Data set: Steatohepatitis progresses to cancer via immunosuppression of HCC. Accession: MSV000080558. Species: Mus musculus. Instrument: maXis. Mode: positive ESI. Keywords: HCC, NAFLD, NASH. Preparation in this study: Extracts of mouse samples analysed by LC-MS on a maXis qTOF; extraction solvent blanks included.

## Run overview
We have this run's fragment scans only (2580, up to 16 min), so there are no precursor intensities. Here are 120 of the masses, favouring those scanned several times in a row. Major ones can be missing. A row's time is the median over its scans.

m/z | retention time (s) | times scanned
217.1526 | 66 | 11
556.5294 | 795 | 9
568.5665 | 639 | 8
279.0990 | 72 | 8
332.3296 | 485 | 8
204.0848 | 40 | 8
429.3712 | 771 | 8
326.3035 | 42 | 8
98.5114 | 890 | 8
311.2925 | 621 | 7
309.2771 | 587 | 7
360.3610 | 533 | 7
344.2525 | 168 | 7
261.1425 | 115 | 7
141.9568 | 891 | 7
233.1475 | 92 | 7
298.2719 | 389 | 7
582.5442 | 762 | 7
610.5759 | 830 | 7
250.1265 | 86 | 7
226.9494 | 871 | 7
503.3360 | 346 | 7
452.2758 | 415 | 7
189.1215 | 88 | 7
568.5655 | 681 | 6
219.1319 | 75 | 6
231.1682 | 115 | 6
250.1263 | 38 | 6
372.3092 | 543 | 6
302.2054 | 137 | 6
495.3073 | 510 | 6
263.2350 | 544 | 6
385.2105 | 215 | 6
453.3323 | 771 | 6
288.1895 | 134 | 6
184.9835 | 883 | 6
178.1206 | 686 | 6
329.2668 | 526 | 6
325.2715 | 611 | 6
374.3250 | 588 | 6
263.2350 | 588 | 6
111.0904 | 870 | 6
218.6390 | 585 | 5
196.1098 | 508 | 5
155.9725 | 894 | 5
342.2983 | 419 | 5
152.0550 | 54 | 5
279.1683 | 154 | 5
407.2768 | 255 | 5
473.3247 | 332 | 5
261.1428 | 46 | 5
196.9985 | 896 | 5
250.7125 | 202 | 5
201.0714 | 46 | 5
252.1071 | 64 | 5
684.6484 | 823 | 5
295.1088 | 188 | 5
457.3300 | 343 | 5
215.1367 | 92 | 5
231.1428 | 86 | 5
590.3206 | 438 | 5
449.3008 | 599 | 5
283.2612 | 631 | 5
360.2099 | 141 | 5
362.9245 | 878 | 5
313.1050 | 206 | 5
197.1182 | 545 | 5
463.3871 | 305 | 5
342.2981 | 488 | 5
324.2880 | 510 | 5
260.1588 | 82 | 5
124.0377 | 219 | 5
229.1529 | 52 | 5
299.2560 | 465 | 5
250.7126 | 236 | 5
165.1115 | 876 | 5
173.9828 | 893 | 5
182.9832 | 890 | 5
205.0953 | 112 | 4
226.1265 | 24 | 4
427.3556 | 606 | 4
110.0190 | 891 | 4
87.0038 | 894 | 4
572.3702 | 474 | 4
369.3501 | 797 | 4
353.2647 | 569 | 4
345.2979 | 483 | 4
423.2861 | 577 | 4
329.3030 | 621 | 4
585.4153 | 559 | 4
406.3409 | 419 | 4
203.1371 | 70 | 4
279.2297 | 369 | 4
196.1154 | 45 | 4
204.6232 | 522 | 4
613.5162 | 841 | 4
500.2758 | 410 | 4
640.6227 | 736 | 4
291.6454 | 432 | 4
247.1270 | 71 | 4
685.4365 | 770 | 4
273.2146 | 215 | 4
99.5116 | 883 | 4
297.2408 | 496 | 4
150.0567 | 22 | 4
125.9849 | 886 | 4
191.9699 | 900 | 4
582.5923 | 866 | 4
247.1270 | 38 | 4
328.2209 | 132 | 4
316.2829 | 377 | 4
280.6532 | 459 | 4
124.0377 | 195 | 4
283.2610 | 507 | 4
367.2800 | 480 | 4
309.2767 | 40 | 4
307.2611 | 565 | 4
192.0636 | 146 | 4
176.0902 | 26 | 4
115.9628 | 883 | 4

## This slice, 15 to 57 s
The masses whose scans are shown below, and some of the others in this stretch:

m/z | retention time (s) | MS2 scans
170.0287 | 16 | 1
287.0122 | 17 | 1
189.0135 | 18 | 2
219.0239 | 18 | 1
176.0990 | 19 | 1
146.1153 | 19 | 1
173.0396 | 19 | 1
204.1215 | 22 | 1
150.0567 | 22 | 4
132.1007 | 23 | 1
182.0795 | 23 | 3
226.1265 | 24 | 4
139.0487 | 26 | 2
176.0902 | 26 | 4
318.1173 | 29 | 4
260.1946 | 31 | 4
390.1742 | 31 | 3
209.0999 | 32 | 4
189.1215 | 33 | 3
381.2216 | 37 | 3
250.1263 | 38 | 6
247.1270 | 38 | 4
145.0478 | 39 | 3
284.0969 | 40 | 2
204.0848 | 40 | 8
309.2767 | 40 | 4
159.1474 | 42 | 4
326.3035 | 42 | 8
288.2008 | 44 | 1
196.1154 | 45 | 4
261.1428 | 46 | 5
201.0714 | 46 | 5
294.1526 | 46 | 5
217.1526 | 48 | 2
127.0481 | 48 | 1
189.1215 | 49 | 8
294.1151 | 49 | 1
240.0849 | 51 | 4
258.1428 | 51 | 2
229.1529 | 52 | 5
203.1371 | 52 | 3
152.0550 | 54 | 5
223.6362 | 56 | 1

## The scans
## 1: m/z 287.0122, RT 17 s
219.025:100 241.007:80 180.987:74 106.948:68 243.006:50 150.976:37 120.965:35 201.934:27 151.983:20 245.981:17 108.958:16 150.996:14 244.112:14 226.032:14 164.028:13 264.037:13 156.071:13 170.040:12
Losses from the precursor: CH2O2 to 241.007, C6H12O6 to 106.948. Candidate ion formulas, none certain: C10H11N2O4S2+, score 0.15. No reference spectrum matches.

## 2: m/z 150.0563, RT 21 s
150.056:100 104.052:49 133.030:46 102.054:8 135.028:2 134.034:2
[M+H]+ of C5H11NO2S: Methionine, CSCCC(N)C(=O)O. Likely class: Carboxylic acids and derivatives.
Possible structures for C5H11NO2S [M+H]+ (probability): Methionine, CSCCC(N)C(=O)O: 0.91 | not listed: 0.09
Peak formulas, by exact mass: m/z 150.056 precursor | m/z 133.030 C5H9O2S+ | m/z 104.052 C4H10NS+ | m/z 102.054 C4H8NO2+

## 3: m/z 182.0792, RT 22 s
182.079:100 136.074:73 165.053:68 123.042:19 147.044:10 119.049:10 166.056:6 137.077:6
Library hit: Tyrosine; C9H11NO3; [M+H]+; NC(Cc1ccc(O)cc1)C(=O)O. Class: Organic acids and derivatives / Carboxylic acids and derivatives.
Peak formulas, by exact mass: m/z 182.079 precursor | m/z 165.053 C9H9O3+ | m/z 147.044 C9H7O2+ | m/z 136.074 C8H10NO+ | m/z 123.042 C7H7O2+ | m/z 119.049 C8H7O+

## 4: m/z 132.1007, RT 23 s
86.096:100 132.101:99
Likely formula C6H13NO2 ([M+H]+, ion C6H14NO2+). Likely class: Carboxylic acids and derivatives.
Possible structures for C6H13NO2 [M+H]+ (probability): 2-(propylamino)propanoic acid, CCCNC(C)C(=O)O: 0.05 | Leucine, CC(C)CC(N)C(=O)O: 0.05 | not listed: 0.90
Peak formulas, by exact mass: m/z 132.101 precursor | m/z 86.096 C5H12N+

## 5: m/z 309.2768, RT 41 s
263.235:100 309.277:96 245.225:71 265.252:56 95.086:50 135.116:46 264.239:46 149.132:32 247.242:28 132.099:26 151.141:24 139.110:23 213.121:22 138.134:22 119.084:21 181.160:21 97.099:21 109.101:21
Probably FA 18:2 ethyl ester, C20H36O2, as [M+H]+.
Peak formulas, by exact mass: m/z 309.277 precursor | m/z 265.252 C18H33O+ | m/z 263.235 C18H31O+ | m/z 247.242 C18H31+ | m/z 245.225 C18H29+ | m/z 149.132 C11H17+ | m/z 139.110 C9H15O+ | m/z 135.116 C10H15+ | m/z 119.084 C9H11+ | m/z 109.101 C8H13+ | m/z 95.086 C7H11+

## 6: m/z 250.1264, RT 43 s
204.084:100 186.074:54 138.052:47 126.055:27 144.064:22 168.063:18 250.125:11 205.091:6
Tentatively CCOC1OC(CO)C(O)C(O)C1NC(C)=O (C10H19NO6, [M+H]+). Likely class: Organooxygen compounds.
Possible structures for C10H19NO6 [M+H]+ (probability): CCOC1OC(CO)C(O)C(O)C1NC(C)=O: 0.61 | not listed: 0.39
Peak formulas, by exact mass: m/z 250.125 precursor | m/z 204.084 C8H14NO5+ | m/z 186.074 C8H12NO4+ | m/z 168.063 C8H10NO3+ | m/z 144.064 C6H10NO3+ | m/z 126.055 C6H8NO2+

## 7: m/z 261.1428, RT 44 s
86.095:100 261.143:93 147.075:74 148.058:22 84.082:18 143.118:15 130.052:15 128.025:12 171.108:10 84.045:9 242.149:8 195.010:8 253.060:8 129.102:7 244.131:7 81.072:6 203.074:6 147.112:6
Likely formula C11H20N2O5 ([M+H]+, ion C11H21N2O5+). Likely class: Carboxylic acids and derivatives.
Peak formulas, by exact mass: m/z 261.143 precursor | m/z 148.058 C5H10NO4+ | m/z 147.112 C6H15N2O2+ | m/z 147.075 C5H11N2O3+ | m/z 129.102 C6H13N2O+ | m/z 86.095 C5H12N+ | m/z 84.082 C5H10N+ | m/z 84.045 C4H6NO+

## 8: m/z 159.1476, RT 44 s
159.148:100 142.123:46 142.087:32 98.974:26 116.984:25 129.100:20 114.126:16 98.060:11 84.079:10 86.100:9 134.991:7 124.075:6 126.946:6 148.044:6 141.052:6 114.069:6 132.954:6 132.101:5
Likely formula C8H18N2O ([M+H]+, ion C8H19N2O+).

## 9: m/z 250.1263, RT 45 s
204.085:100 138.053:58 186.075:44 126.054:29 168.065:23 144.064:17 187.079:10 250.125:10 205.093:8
Tentatively CCOC1OC(CO)C(O)C(O)C1NC(C)=O (C10H19NO6, [M+H]+). Likely class: Organooxygen compounds.
Possible structures for C10H19NO6 [M+H]+ (probability): CCOC1OC(CO)C(O)C(O)C1NC(C)=O: 0.61 | not listed: 0.39
Peak formulas, by exact mass: m/z 250.125 precursor | m/z 204.085 C8H14NO5+ | m/z 186.075 C8H12NO4+ | m/z 168.065 C8H10NO3+ | m/z 144.064 C6H10NO3+ | m/z 138.053 C7H8NO2+ | m/z 126.054 C6H8NO2+

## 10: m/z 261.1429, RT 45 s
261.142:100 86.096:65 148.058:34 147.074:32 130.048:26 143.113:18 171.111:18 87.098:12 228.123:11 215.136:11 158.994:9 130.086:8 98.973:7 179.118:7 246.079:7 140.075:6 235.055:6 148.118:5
Likely formula C11H20N2O5 ([M+H]+, ion C11H21N2O5+). Likely class: Carboxylic acids and derivatives.
Peak formulas, by exact mass: m/z 261.142 precursor | m/z 215.136 C10H19N2O3+ | m/z 179.118 C10H15N2O+ | m/z 171.111 C8H15N2O2+ | m/z 148.058 C5H10NO4+ | m/z 147.074 C5H11N2O3+ | m/z 130.086 C6H12NO2+ | m/z 130.048 C5H8NO3+ | m/z 86.096 C5H12N+

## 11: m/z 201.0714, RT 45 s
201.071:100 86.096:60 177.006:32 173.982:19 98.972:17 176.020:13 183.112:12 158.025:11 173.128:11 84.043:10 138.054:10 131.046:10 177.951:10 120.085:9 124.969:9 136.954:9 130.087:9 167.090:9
Formula: undetermined. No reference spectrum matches.

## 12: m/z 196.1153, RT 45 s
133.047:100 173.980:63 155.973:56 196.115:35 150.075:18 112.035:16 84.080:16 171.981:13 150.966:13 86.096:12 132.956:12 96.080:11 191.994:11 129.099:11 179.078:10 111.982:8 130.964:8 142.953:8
Tentative composition C7H18NO5+. A better scan would help confirm this.

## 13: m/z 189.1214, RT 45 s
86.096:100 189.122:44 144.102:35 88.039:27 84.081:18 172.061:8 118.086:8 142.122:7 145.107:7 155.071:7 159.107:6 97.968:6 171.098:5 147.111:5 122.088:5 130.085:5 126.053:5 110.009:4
Likely formula C8H16N2O3 ([M+H]+, ion C8H17N2O3+). Likely class: Carboxylic acids and derivatives.
Peak formulas, by exact mass: m/z 189.122 precursor | m/z 147.111 C6H15N2O2+ | m/z 144.102 C7H14NO2+ | m/z 130.085 C6H12NO2+ | m/z 126.053 C6H8NO2+ | m/z 118.086 C5H12NO2+ | m/z 88.039 C3H6NO2+ | m/z 86.096 C5H12N+ | m/z 84.081 C5H10N+

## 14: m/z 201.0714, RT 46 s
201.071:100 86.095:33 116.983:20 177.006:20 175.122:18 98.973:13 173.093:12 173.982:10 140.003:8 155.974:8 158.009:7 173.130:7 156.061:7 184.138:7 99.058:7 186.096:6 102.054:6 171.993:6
Formula: undetermined. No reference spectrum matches.

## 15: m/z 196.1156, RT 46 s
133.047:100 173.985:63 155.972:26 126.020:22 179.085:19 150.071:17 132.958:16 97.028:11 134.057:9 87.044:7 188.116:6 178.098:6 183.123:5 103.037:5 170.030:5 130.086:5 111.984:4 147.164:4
Tentative composition C7H18NO5+. A better scan would help confirm this.

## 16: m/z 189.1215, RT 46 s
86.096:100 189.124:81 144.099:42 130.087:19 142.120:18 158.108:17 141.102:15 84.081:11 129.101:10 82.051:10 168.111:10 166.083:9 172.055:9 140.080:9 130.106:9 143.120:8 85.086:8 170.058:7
Likely formula C8H16N2O3 ([M+H]+, ion C8H17N2O3+). Likely class: Carboxylic acids and derivatives.
Peak formulas, by exact mass: m/z 189.124 precursor | m/z 141.102 C7H13N2O+ | m/z 129.101 C6H13N2O+ | m/z 86.096 C5H12N+ | m/z 84.081 C5H10N+

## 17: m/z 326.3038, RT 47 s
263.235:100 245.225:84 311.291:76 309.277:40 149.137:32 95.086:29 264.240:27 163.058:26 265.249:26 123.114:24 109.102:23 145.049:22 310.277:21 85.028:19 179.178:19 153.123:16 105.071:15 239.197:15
Elutes with scan 5, and together they fit one molecule, C20H36O2, as [M+H]+ there and [M+NH4]+ here. That would make the ion C20H40NO2+.
Peak formulas, by exact mass: m/z 309.277 C20H37O2+ | m/z 265.249 C18H33O+ | m/z 263.235 C18H31O+ | m/z 245.225 C18H29+ | m/z 239.197 C15H27O2+ | m/z 179.178 C13H23+ | m/z 109.102 C8H13+ | m/z 95.086 C7H11+ | m/z 85.028 C4H5O2+

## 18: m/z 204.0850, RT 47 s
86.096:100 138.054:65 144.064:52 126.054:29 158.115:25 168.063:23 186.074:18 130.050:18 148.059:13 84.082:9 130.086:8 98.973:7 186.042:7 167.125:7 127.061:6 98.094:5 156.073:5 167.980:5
Likely formula C8H13NO5 ([M+H]+, ion C8H14NO5+).
Peak formulas, by exact mass: m/z 186.074 C8H12NO4+ | m/z 168.063 C8H10NO3+ | m/z 148.059 C5H10NO4+ | m/z 144.064 C6H10NO3+ | m/z 138.054 C7H8NO2+ | m/z 130.086 C6H12NO2+ | m/z 130.050 C5H8NO3+ | m/z 126.054 C6H8NO2+ | m/z 86.096 C5H12N+

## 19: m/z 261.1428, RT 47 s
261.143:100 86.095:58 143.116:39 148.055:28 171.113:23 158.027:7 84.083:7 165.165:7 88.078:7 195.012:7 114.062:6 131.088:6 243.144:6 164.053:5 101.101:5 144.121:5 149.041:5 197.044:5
Likely formula C11H20N2O5 ([M+H]+, ion C11H21N2O5+). Likely class: Carboxylic acids and derivatives. A better scan would help confirm this.
Possible structures for C11H20N2O5 [M+H]+ (probability): Leu-Glu, CC(C)CC(N)C(=O)NC(CCC(=O)O)C(=O)O: 0.08 | Isoleucylglutamate, CCC(C)C(N)C(=O)NC(CCC(=O)O)C(=O)O: 0.05 | not listed: 0.87
Peak formulas, by exact mass: m/z 261.143 precursor | m/z 171.113 C8H15N2O2+ | m/z 164.053 C5H10NO5+ | m/z 143.116 C7H15N2O+ | m/z 86.095 C5H12N+

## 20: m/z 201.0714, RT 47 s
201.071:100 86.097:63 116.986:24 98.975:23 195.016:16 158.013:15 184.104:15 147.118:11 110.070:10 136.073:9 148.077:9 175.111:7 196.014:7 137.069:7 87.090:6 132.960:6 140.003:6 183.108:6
By mass alone: 86.097 C5H12N+. Formula: undetermined. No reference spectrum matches.

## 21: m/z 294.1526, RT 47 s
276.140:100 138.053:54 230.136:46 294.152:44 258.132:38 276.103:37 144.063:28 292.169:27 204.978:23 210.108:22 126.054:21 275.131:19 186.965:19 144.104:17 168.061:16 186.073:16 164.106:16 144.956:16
Tentative composition C12H24NO7+. A better scan would help confirm this.
Peak formulas, by exact mass: m/z 294.152 precursor | m/z 276.140 C12H22NO6+ | m/z 258.132 C12H20NO5+ | m/z 230.136 C11H20NO4+ | m/z 164.106 C10H14NO+ | m/z 144.063 C6H10NO3+ | m/z 138.053 C7H8NO2+ | m/z 126.054 C6H8NO2+

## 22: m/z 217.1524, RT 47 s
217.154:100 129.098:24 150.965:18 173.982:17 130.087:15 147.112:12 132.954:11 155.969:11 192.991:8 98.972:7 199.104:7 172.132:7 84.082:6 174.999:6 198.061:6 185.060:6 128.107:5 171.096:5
The ion is C10H21N2O3+. A better scan would help confirm this.

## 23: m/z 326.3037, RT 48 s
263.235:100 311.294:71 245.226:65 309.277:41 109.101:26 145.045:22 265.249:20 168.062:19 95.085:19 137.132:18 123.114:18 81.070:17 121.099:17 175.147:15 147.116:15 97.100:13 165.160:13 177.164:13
Appears at about the same time as scan 5, and the two masses fit one molecule, C20H36O2, as [M+H]+ there and [M+NH4]+ here. So this ion is probably C20H40NO2+.
Peak formulas, by exact mass: m/z 309.277 C20H37O2+ | m/z 265.249 C18H33O+ | m/z 263.235 C18H31O+ | m/z 245.226 C18H29+ | m/z 175.147 C13H19+ | m/z 147.116 C11H15+ | m/z 137.132 C10H17+ | m/z 121.099 C9H13+ | m/z 109.101 C8H13+ | m/z 97.100 C7H13+ | m/z 95.085 C7H11+ | m/z 81.070 C6H9+

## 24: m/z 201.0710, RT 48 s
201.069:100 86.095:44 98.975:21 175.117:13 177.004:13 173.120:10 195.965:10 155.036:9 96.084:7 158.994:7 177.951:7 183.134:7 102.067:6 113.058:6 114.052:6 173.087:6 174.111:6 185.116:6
Formula: undetermined. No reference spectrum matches.

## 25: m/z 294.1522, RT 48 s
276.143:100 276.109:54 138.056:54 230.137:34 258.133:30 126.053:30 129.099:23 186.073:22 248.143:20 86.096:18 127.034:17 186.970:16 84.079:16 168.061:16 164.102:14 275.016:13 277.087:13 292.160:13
Tentative composition C12H24NO7+. A better scan would help confirm this.
Peak formulas, by exact mass: m/z 276.143 C12H22NO6+ | m/z 258.133 C12H20NO5+ | m/z 230.137 C11H20NO4+ | m/z 126.053 C6H8NO2+ | m/z 86.096 C5H12N+ | m/z 84.079 C5H10N+

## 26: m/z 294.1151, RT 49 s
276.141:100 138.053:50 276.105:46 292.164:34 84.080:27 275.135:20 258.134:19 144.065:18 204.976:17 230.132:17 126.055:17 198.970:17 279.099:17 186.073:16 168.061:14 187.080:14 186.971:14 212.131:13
Losses from the precursor: H2O to 276.105. By mass alone: 84.080 C5H10N+. Formula: undetermined. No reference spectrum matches.

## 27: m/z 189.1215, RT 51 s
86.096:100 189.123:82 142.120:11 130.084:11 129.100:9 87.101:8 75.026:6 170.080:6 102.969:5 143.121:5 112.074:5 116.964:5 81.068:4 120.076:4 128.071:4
Likely formula C8H16N2O3 ([M+H]+, ion C8H17N2O3+). Likely class: Carboxylic acids and derivatives.
Peak formulas, by exact mass: m/z 189.123 precursor | m/z 130.084 C6H12NO2+ | m/z 129.100 C6H13N2O+ | m/z 112.074 C6H10NO+ | m/z 86.096 C5H12N+ | m/z 81.068 C6H9+

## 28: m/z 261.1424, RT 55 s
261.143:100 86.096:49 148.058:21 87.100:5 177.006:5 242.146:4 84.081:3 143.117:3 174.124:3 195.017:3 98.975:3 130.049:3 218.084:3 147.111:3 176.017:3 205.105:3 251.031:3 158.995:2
Likely formula C11H20N2O5 ([M+H]+, ion C11H21N2O5+). Likely class: Carboxylic acids and derivatives.
Peak formulas, by exact mass: m/z 261.143 precursor | m/z 205.105 C9H17O5+ | m/z 148.058 C5H10NO4+ | m/z 147.111 C6H15N2O2+ | m/z 143.117 C7H15N2O+ | m/z 130.049 C5H8NO3+ | m/z 86.096 C5H12N+ | m/z 84.081 C5H10N+

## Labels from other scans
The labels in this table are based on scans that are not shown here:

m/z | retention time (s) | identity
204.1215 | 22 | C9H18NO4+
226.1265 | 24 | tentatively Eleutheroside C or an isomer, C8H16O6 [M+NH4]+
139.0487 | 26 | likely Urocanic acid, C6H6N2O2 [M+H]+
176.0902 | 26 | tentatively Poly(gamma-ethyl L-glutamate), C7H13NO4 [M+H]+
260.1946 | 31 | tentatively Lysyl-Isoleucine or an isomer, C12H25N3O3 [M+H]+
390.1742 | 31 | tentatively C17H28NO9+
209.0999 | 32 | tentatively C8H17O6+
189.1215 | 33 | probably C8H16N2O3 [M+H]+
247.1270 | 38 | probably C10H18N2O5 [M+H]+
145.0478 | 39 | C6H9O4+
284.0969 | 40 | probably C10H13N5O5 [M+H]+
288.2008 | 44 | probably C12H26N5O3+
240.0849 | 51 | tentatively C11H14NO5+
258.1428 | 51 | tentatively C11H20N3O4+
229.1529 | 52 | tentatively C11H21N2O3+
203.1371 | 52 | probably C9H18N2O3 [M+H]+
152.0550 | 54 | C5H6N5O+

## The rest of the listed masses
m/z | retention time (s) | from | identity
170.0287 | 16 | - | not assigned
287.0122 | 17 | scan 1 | not assigned
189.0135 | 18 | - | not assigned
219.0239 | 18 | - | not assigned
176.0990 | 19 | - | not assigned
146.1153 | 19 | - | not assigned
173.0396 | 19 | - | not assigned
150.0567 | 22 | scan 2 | Methionine, C5H11NO2S [M+H]+
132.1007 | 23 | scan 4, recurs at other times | probably C6H13NO2 [M+H]+ (perhaps background, or a peak's tail)
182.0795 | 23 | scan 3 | putatively Tyrosine, C9H11NO3 [M+H]+
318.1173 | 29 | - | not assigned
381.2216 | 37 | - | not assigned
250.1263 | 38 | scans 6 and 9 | tentatively CCOC1OC(CO)C(O)C(O)C1NC(C)=O, C10H19NO6 [M+H]+
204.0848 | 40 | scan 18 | probably C8H13NO5 [M+H]+
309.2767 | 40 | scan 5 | likely FA 18:2 ethyl ester, C20H36O2 [M+H]+
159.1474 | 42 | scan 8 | probably C8H18N2O [M+H]+
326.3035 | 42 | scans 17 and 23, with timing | probably [M+NH4]+ of the molecule that gives 309.2767 (likely FA 18:2 ethyl ester)
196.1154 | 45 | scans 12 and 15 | tentatively C7H18NO5+
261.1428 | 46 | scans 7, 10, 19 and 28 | probably C11H20N2O5 [M+H]+
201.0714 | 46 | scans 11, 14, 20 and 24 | not assigned
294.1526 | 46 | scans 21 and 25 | tentatively C12H24NO7+
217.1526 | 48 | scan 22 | probably C10H21N2O3+
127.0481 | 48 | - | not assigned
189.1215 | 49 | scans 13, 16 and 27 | probably C8H16N2O3 [M+H]+
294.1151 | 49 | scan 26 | not assigned
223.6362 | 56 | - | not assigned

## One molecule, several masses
- At 40 s, 2 masses probably come from one molecule, likely FA 18:2 ethyl ester (C20H36O2): 309.2767 [M+H]+ and 326.3035 [M+NH4]+.